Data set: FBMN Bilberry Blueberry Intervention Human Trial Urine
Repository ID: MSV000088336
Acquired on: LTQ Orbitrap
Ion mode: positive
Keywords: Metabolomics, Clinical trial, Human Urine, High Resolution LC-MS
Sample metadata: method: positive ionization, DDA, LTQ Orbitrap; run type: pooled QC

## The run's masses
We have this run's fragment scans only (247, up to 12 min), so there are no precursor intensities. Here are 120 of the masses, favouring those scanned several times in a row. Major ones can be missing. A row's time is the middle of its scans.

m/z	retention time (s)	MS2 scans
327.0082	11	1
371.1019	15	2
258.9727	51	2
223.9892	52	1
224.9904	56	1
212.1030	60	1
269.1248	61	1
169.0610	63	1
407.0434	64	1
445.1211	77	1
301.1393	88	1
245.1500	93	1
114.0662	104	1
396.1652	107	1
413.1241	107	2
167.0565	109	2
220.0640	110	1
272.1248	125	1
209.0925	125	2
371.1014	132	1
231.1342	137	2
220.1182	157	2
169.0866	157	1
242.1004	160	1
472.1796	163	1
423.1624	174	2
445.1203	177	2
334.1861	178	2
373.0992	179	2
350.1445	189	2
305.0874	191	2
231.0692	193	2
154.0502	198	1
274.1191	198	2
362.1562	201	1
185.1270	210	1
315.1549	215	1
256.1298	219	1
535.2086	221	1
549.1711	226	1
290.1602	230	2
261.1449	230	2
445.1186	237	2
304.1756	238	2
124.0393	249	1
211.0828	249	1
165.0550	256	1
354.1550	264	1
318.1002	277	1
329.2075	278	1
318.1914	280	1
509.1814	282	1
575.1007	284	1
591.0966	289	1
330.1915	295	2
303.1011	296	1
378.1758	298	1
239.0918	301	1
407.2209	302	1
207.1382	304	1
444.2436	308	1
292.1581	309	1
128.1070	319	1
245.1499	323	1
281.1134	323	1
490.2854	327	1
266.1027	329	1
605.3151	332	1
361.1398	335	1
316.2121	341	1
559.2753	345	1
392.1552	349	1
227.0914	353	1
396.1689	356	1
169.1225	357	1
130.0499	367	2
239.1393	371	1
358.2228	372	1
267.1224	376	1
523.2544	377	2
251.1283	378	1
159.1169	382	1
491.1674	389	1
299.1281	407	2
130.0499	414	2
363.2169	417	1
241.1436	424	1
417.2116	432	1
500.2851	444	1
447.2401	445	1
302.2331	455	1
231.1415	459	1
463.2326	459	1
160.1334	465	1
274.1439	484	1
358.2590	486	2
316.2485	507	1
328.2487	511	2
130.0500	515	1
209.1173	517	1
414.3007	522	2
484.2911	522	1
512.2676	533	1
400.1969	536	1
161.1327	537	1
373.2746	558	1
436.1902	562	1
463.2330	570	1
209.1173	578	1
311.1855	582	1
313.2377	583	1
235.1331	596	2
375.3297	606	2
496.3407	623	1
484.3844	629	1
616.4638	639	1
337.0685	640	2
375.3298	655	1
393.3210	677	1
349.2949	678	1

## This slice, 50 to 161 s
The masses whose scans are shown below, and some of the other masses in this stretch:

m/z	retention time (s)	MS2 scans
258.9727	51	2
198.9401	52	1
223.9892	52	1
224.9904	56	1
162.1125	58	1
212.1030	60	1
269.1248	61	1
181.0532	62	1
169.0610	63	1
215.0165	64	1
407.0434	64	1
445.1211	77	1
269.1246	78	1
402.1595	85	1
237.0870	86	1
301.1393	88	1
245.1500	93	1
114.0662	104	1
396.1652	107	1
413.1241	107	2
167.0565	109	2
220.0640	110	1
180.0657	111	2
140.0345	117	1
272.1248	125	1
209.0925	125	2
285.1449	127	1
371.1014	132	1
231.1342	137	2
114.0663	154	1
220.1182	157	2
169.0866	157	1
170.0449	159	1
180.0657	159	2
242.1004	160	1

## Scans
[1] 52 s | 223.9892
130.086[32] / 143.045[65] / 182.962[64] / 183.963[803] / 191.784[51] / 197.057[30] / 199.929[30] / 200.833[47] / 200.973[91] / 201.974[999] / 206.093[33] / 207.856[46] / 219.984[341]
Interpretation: Likely inorganic or metal-containing ion.

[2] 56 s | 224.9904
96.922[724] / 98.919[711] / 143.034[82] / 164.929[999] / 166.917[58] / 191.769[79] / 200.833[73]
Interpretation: Likely inorganic or metal-containing ion.

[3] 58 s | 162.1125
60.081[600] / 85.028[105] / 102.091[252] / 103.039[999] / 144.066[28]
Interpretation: Composition C7H16NO3+; not identified further.
Assigned peaks: 60.081 = C3H10N+; 85.028 = C4H5O2+; 102.091 = C5H12NO+ (C2H4O2 lost); 103.039 = C4H7O3+ (C3H9N lost)

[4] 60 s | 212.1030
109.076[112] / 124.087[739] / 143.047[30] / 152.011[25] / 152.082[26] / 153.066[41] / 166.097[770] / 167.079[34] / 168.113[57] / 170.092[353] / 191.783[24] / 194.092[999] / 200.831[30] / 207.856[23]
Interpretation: Likely formula C9H13N3O3 ([M+H]+, ion C9H14N3O3+). Likely class: Carboxylic acids and derivatives.
Chance of each structure for C9H13N3O3 [M+H]+: 0.22 N-Acetyl-1-methyl-histidine, CC(=O)NC(Cc1cn(C)cn1)C(=O)O; 0.15 N-Acetyl-3-methylhistidine, CC(=O)NC(Cc1cncn1C)C(=O)O; 0.63 something else
Assigned peaks: 109.076 = C6H9N2+; 124.087 = C6H10N3+ (C3H4O3 lost); 153.066 = C7H9N2O2+ (C2H5NO lost); 166.097 = C8H12N3O+ (CH2O2 lost); 168.113 = C8H14N3O+ (CO2 lost); 170.092 = C7H12N3O2+ (C2H2O lost); 194.092 = C9H12N3O2+ (H2O lost)

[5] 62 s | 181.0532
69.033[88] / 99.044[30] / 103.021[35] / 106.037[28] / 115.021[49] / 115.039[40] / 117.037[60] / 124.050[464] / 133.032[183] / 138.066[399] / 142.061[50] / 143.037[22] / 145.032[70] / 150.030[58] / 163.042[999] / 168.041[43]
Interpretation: Best ion formula, uncertain: C6H13O4S+.
Chance of each structure for C6H12O4S [M+H]+: 0.10 3,4,5-trihydroxy-1-methylsulfanylpentan-2-one, CSCC(=O)C(O)C(O)CO; 0.90 something else
Assigned peaks: 69.033 = C4H5O+; 115.021 = C5H7OS+; 117.037 = C5H9OS+ (CH2O2 + H2O lost); 133.032 = C5H9O2S+ (CH4O2 lost); 145.032 = C6H9O2S+ (2 H2O lost); 163.042 = C6H11O3S+ (H2O lost)

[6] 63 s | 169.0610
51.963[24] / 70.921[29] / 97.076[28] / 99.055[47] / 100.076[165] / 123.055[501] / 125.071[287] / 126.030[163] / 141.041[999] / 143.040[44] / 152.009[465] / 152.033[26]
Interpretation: Best ion formula, uncertain: C7H9N2O3+. This ion alone may not settle the call.

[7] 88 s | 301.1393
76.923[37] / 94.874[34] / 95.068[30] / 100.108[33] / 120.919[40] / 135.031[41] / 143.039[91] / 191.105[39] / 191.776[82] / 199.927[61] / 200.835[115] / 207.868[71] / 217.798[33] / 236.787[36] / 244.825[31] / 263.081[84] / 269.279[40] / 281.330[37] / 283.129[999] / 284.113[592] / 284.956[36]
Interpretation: Likely formula C13H20N2O6 ([M+H]+, ion C13H21N2O6+). This scan alone may not settle the call.
Chance of each structure for C13H20N2O6 [M+H]+: 0.27 Actinobolin, CC(N)C(=O)NC1C(C)OC(=O)C2=C(O)CC(O)C(O)C21; 0.73 something else
Assigned peaks: 283.129 = C13H19N2O5+ (H2O lost); 284.113 = C13H18NO6+ (NH3 lost)

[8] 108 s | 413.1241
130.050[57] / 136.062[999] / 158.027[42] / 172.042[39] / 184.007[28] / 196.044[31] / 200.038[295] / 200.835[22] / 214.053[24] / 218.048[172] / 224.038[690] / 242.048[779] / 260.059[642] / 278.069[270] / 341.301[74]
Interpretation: Likely formula C15H20N6O6S ([M+H]+, ion C15H21N6O6S+).
Chance of each structure for C15H20N6O6S [M+H]+: 0.19 CC(=O)NC(CSCC1OC(n2cnc3c(N)ncnc32)C(O)C1O)C(=O)O (in silico); 0.81 something else
Assigned peaks: 130.050 = C5H8NO3+; 136.062 = C5H6N5+; 158.027 = C6H8NO2S+; 200.038 = C8H10NO3S+; 224.038 = C10H10NO3S+; 242.048 = C10H12NO4S+

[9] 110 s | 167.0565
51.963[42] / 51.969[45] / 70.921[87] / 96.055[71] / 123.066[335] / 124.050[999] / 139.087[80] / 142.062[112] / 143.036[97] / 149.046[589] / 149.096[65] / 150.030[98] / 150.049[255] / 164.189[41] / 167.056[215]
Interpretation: Likely formula C6H6N4O2 ([M+H]+, ion C6H7N4O2+). Likely class: Imidazopyrimidines.
Chance of each structure for C6H6N4O2 [M+H]+: 0.37 3-Methylxanthine, Cn1c(=O)[nH]c(=O)c2[nH]cnc21; 0.10 7-methylxanthine, Cn1cnc2nc(O)nc(O)c21; 0.06 5-amino-3-methylimidazo[4,5-d][1,3]oxazin-7-one, Cn1cnc2c(=O)oc(N)nc21; 0.06 7-methyl-3,9-dihydropurine-2,8-dione, Cn1c(=O)[nH]c2[nH]c(=O)ncc21; 0.05 9-Methylxanthine, Cn1cnc2c(=O)[nH]c(=O)[nH]c21; 0.36 something else
Assigned peaks: 96.055 = C4H6N3+ (C2HNO2 lost); 123.066 = C5H7N4+ (CO2 lost); 124.050 = C5H6N3O+ (HNCO lost); 149.046 = C6H5N4O+ (H2O lost); 150.030 = C6H4N3O2+ (NH3 lost); 167.056 = C6H7N4O2+ precursor

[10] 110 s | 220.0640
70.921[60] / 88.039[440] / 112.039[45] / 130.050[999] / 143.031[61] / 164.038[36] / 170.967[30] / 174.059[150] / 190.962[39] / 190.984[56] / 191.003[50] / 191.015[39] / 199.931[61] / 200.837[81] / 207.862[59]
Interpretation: Best ion formula, uncertain: C8H14NO4S+.
Chance of each structure for C8H13NO4S [M+H]+: 0.11 N-acetyl-S-(1Z)-propenyl-cysteine-sulfoxide, CC=CS(=O)CC(NC(C)=O)C(=O)O; 0.05 N-acetylalliin, C=CCS(=O)CC(NC(C)=O)C(=O)O; 0.84 something else
Assigned peaks: 88.039 = C3H6NO2+; 112.039 = C5H6NO2+; 130.050 = C5H8NO3+ (C3H6OS lost); 174.059 = C7H12NO2S+ (CH2O2 lost)

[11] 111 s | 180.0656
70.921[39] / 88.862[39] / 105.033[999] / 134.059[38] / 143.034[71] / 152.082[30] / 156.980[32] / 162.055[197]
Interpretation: Best structure, with high confidence: Hippuric acid, O=C(O)CNC(=O)c1ccccc1 (C9H9NO3, [M+H]+). Likely class: Benzene and substituted derivatives.
Chance of each structure for C9H9NO3 [M+H]+: 0.90 Hippuric acid, O=C(O)CNC(=O)c1ccccc1; 0.10 something else
Assigned peaks: 105.033 = C7H5O+ benzoyl; 162.055 = C9H8NO2+ (H2O lost)

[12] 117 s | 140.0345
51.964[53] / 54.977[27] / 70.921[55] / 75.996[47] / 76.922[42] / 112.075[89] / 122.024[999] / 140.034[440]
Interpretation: Best ion formula, uncertain: C6H6NO3+.
Chance of each structure for C6H5NO3 [M+H]+: 0.26 6-hydroxynicotinate, O=C(O)c1ccc(=O)[nH]c1; 0.74 something else
Assigned peaks: 122.024 = C6H4NO2+ (H2O lost); 140.034 = C6H6NO3+ precursor

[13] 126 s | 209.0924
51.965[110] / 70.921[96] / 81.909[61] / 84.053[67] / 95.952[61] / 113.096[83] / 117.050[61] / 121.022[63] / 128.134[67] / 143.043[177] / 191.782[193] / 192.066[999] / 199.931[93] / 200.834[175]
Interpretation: Likely formula C10H12N2O3 ([M+H]+, ion C10H13N2O3+). This scan alone may not settle the call.
Assigned peaks: 113.096 = C7H13O+ (C3N2O2 lost); 192.066 = C10H10NO3+ (NH3 lost)

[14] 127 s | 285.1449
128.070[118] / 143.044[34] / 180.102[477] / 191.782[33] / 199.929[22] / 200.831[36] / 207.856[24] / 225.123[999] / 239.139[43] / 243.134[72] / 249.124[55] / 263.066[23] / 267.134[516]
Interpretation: Likely formula C13H20N2O5 ([M+H]+, ion C13H21N2O5+). Likely class: Carboxylic acids and derivatives.
Assigned peaks: 128.070 = C6H10NO2+; 180.102 = C10H14NO2+; 225.123 = C11H17N2O3+ (C2H4O2 lost); 239.139 = C12H19N2O3+ (CH2O2 lost); 243.134 = C11H19N2O4+ (C2H2O lost); 267.134 = C13H19N2O4+ (H2O lost)

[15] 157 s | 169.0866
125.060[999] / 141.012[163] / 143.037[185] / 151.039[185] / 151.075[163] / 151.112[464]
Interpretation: Neutral losses: H2O to 151.075. Formula: undetermined. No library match.

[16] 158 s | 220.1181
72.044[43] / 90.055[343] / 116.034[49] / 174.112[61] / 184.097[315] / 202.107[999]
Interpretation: Best structure, with high confidence: pantothenic acid, CC(C)(CO)C(O)C(=O)NCCC(=O)O (C9H17NO5, [M+H]+). Likely class: Organooxygen compounds.
Chance of each structure for C9H17NO5 [M+H]+: 0.90 pantothenic acid, CC(C)(CO)C(O)C(=O)NCCC(=O)O; 0.10 something else
Assigned peaks: 72.044 = C3H6NO+; 90.055 = C3H8NO2+; 116.034 = C4H6NO3+ from *C(=O)NCCC(=O)O; 174.112 = C8H16NO3+ (CH2O2 lost); 184.097 = C9H14NO3+ (2 H2O lost); 202.107 = C9H16NO4+ (H2O lost)

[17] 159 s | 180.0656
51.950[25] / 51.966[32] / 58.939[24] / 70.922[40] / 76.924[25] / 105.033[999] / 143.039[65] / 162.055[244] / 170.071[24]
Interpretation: Best structure, with high confidence: Hippuric acid, O=C(O)CNC(=O)c1ccccc1 (C9H9NO3, [M+H]+). Likely class: Benzene and substituted derivatives.
Chance of each structure for C9H9NO3 [M+H]+: 0.91 Hippuric acid, O=C(O)CNC(=O)c1ccccc1; 0.09 something else
Assigned peaks: 105.033 = C7H5O+ benzoyl; 162.055 = C9H8NO2+ (H2O lost)

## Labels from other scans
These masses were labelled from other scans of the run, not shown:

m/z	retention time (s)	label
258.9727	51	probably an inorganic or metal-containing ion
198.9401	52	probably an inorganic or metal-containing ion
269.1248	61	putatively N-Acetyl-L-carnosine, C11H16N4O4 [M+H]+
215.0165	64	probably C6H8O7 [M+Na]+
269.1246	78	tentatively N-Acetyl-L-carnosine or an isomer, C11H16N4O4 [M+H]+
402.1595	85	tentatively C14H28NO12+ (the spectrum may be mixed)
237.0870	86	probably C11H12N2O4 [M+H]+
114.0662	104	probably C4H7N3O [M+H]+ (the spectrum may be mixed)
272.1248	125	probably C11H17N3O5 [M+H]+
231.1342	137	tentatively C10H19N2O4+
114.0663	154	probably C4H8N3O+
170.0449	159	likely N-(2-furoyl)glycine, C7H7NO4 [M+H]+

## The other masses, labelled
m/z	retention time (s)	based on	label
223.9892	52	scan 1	probably an inorganic or metal-containing ion
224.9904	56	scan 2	probably an inorganic or metal-containing ion
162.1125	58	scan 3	C7H16NO3+
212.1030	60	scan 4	probably C9H13N3O3 [M+H]+
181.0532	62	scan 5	tentatively C6H13O4S+
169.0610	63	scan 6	tentatively C7H9N2O3+
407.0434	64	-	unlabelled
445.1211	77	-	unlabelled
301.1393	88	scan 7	probably C13H20N2O6 [M+H]+
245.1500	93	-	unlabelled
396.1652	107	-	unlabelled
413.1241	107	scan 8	probably C15H20N6O6S [M+H]+
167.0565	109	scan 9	probably C6H6N4O2 [M+H]+
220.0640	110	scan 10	tentatively C8H14NO4S+
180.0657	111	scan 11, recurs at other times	Hippuric acid, C9H9NO3 [M+H]+ (perhaps background, or a peak's tail)
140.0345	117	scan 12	tentatively C6H6NO3+
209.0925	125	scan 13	probably C10H12N2O3 [M+H]+
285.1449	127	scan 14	probably C13H20N2O5 [M+H]+
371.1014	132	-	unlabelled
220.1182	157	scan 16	pantothenic acid, C9H17NO5 [M+H]+
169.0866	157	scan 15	unlabelled
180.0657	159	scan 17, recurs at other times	Hippuric acid, C9H9NO3 [M+H]+ (perhaps background, or a peak's tail)
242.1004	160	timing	probably [M+Na]+ of the molecule that gives 220.1182 (pantothenic acid)

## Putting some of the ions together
- At 157 s, 2 masses probably come from one molecule, pantothenic acid (C9H17NO5): 220.1182 [M+H]+ and 242.1004 [M+Na]+.